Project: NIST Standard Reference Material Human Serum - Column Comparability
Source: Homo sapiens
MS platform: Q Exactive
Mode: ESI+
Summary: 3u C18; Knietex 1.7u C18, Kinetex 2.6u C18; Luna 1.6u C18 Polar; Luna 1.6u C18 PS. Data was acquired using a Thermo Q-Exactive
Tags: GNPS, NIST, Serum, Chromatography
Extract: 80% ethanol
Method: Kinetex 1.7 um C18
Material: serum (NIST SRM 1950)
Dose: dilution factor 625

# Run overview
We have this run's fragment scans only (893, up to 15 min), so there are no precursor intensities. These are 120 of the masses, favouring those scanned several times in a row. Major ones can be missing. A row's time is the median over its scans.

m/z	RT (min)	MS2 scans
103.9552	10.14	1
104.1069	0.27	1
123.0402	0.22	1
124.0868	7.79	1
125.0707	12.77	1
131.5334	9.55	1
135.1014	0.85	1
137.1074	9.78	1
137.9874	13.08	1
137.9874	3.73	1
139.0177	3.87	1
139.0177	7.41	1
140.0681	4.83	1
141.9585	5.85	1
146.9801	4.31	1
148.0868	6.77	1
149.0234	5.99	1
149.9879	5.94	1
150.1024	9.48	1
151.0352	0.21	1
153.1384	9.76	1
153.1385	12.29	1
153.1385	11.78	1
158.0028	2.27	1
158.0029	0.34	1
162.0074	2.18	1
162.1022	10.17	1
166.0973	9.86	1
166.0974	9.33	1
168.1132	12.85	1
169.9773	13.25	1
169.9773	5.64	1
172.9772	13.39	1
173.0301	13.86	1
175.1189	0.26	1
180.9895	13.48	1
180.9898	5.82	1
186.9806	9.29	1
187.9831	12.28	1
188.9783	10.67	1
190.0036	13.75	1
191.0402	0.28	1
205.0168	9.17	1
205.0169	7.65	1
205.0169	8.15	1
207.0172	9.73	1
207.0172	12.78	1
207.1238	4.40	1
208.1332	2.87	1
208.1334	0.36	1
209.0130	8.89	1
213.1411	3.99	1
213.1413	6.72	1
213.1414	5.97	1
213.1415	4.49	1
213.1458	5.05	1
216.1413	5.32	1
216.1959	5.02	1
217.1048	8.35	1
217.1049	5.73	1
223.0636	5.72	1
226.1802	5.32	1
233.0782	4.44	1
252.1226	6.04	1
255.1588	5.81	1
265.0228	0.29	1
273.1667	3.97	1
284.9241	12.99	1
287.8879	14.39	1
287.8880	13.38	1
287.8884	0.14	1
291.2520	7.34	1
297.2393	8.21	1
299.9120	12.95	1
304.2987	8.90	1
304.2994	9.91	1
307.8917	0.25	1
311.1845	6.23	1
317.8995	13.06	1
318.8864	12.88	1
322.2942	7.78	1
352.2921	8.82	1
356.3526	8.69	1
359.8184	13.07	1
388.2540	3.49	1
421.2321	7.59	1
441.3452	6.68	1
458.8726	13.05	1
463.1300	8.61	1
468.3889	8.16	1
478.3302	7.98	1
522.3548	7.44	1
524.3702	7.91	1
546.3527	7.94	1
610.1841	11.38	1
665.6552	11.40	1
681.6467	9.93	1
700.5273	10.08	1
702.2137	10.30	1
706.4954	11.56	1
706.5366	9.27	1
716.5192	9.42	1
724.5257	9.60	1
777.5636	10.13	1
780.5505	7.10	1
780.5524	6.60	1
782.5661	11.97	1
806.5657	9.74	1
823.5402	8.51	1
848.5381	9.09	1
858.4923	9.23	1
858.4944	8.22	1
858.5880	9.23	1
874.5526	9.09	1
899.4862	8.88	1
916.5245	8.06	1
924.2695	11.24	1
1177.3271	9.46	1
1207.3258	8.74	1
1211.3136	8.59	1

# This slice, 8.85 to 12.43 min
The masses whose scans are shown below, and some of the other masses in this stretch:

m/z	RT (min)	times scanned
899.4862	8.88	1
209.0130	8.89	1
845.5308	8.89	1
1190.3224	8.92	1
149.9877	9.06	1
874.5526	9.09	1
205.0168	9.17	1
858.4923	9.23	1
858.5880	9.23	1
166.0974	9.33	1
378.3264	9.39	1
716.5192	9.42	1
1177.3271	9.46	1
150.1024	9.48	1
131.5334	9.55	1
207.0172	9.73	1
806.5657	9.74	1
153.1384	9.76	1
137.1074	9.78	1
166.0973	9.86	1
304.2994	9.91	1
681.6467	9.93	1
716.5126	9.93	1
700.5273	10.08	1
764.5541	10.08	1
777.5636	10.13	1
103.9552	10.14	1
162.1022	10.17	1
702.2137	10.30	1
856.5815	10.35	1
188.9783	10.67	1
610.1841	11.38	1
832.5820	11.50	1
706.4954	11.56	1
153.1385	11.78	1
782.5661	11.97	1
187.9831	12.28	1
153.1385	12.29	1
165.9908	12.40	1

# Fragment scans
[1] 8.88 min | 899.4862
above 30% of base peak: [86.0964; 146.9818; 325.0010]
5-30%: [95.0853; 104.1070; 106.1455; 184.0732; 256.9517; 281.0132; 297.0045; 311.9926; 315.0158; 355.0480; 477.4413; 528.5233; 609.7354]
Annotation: Unknown.

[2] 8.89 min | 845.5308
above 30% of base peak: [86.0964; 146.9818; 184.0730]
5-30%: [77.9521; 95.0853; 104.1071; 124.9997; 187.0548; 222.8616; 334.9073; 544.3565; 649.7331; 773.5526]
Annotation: Unassigned.

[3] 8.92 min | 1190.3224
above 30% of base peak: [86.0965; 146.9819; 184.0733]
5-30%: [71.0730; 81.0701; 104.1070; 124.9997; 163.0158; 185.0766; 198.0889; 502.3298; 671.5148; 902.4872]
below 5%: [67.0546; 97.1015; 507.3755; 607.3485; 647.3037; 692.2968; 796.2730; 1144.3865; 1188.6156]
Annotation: No annotation.

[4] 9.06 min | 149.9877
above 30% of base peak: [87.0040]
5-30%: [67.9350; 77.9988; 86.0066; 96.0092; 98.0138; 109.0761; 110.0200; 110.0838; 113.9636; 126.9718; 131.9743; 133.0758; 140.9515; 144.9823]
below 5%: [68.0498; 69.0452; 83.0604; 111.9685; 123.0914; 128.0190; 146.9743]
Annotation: Unknown.

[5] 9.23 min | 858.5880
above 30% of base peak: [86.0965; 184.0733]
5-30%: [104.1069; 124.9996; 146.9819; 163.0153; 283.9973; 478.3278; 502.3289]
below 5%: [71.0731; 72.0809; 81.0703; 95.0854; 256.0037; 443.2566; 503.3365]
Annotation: C46H85NO11P+; most likely C46H84NO11P as [M+H]+. No structure assigned. Estimated probability 0.75. Likely class: Glycerophospholipids.
Structure candidates for C46H84NO11P [M+H]+, most likely first: 0.05 CCC=CCC(C=CC1C2CC(OO2)C1CC=CCCCC(=O)OC(COCCCCCCCCCCCCCCCCCC)COP(=O)([O-])OCC[N+](C)(C)C)OO | 0.04 CCCCCCCCCCCCCCCCCC(=O)OCC(COP(=O)([O-])OCC[N+](C)(C)C)OC(=O)CCCC=CCC1C(O)CC(=O)C1C=CC(O)CCCCC | 0.91 not listed
Peaks: m/z 502.3289 C26H49NO6P+ | m/z 478.3278 C24H49NO6P+ | m/z 184.0733 C5H15NO4P+ | m/z 163.0153 C5H8O4P+ | m/z 124.9996 C2H6O4P+ | m/z 104.1069 C5H14NO+ | m/z 86.0965 C5H12N+

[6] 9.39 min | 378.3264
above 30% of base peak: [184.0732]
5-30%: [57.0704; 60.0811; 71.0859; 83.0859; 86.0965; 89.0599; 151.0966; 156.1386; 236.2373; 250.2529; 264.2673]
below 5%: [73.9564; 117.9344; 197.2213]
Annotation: Not annotated.

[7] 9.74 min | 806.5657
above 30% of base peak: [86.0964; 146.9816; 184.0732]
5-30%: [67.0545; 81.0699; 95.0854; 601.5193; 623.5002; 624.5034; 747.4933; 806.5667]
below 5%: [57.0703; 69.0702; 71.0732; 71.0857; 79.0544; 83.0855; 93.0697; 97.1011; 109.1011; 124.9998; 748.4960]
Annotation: C44H82NNaO8P+; most likely C44H82NO8P as [M+Na]+. No structure assigned. Estimated probability 0.83.
Peaks: m/z 806.5667 precursor | m/z 747.4933 C41H73NaO8P+ (loss of C3H9N) | m/z 601.5193 C39H69O4+ | m/z 146.9816 C2H5NaO4P+ | m/z 109.1011 C8H13+ | m/z 95.0854 C7H11+ | m/z 86.0964 C5H12N+ | m/z 83.0855 C6H11+ | m/z 81.0699 C6H9+ | m/z 69.0702 C5H9+ | m/z 67.0545 C5H7+

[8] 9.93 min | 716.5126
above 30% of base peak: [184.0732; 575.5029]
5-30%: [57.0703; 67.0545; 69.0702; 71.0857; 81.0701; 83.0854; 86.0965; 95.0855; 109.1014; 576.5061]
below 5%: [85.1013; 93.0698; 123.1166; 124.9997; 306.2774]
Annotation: No confident match or formula.

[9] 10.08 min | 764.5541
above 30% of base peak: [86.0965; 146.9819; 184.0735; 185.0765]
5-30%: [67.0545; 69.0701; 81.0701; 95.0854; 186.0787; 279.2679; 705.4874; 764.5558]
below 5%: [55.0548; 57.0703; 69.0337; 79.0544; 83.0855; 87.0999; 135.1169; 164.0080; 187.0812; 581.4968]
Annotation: Ion formula probably C42H80NNaO7P+. Estimated probability 0.85.
Peaks: m/z 764.5558 precursor | m/z 279.2679 C19H35O+ | m/z 146.9819 C2H5NaO4P+ | m/z 95.0854 C7H11+ | m/z 86.0965 C5H12N+ | m/z 83.0855 C6H11+ | m/z 81.0701 C6H9+ | m/z 79.0544 C6H7+ | m/z 69.0701 C5H9+ | m/z 69.0337 C4H5O+ | m/z 67.0545 C5H7+ | m/z 57.0703 C4H9+ | m/z 55.0548 C4H7+

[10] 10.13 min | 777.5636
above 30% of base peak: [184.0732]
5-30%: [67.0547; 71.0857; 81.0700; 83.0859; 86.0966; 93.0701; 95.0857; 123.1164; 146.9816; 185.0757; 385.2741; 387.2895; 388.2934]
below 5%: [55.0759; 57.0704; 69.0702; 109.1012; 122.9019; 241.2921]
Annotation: Ion formula probably C45H79NO7P+.

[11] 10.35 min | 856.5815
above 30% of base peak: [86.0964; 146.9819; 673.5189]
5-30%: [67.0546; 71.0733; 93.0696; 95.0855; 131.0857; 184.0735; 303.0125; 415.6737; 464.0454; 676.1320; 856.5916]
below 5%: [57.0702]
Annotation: Probably PC 40:6, C48H84NO8P, as [M+Na]+. Estimated probability 0.89.
Peaks: m/z 856.5916 precursor | m/z 146.9819 C2H5NaO4P+ | m/z 131.0857 C10H11+ | m/z 95.0855 C7H11+ | m/z 93.0696 C7H9+ | m/z 86.0964 C5H12N+ | m/z 67.0546 C5H7+ | m/z 57.0702 C4H9+

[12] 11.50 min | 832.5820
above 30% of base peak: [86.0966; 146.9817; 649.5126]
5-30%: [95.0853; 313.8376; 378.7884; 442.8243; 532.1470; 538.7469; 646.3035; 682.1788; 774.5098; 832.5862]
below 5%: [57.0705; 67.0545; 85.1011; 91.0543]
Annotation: Ion formula probably C46H84NNaO8P+. This scan alone may not settle the call. Estimated probability 0.70.
Peaks: m/z 832.5862 precursor | m/z 146.9817 C2H5NaO4P+ | m/z 95.0853 C7H11+ | m/z 86.0966 C5H12N+ | m/z 85.1011 C6H13+ | m/z 67.0545 C5H7+ | m/z 57.0705 C4H9+

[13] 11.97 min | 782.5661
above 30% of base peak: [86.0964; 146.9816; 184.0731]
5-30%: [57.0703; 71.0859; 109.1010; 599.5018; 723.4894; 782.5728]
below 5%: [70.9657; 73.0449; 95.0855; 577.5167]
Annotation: C42H82NNaO8P+; most likely C42H82NO8P as [M+Na]+. No structure assigned. Estimated probability 0.73.
Peaks: m/z 782.5728 precursor | m/z 146.9816 C2H5NaO4P+ | m/z 109.1010 C8H13+ | m/z 95.0855 C7H11+ | m/z 86.0964 C5H12N+ | m/z 71.0859 C5H11+ | m/z 57.0703 C4H9+

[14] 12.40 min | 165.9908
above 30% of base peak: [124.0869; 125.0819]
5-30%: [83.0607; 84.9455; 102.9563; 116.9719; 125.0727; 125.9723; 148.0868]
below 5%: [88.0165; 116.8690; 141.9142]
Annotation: Unknown.

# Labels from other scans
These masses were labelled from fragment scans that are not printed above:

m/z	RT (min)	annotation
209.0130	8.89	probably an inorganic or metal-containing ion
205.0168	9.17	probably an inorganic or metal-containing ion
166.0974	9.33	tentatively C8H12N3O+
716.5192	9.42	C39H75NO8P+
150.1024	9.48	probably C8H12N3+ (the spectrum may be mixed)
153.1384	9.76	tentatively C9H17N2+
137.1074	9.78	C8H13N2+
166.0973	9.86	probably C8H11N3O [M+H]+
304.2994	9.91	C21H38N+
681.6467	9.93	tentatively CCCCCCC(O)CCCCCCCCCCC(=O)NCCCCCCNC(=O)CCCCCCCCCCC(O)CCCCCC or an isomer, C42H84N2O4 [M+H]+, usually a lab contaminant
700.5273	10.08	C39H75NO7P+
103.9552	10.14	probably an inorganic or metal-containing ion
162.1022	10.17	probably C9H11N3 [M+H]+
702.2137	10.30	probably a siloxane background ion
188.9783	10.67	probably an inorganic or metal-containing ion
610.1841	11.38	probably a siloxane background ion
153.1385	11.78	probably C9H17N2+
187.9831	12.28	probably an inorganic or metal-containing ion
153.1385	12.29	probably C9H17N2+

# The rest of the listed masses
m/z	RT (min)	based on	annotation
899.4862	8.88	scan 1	unlabelled
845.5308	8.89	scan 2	unlabelled
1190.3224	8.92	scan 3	unlabelled
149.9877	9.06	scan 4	unlabelled
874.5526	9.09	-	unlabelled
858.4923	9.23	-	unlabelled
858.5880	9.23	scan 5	probably C46H84NO11P [M+H]+
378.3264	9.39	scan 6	unlabelled
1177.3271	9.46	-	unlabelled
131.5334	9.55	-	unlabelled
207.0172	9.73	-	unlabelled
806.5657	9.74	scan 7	probably C44H82NO8P [M+Na]+
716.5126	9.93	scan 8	unlabelled
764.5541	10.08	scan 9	tentatively C42H80NNaO7P+
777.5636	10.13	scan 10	perhaps an isotope peak of C45H79NO7P+
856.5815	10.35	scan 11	likely PC 40:6, C48H84NO8P [M+Na]+
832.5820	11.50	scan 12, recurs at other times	tentatively C46H84NNaO8P+ (perhaps background, or a peak's tail)
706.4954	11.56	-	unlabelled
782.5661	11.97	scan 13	probably C42H82NO8P [M+Na]+
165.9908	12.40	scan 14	unlabelled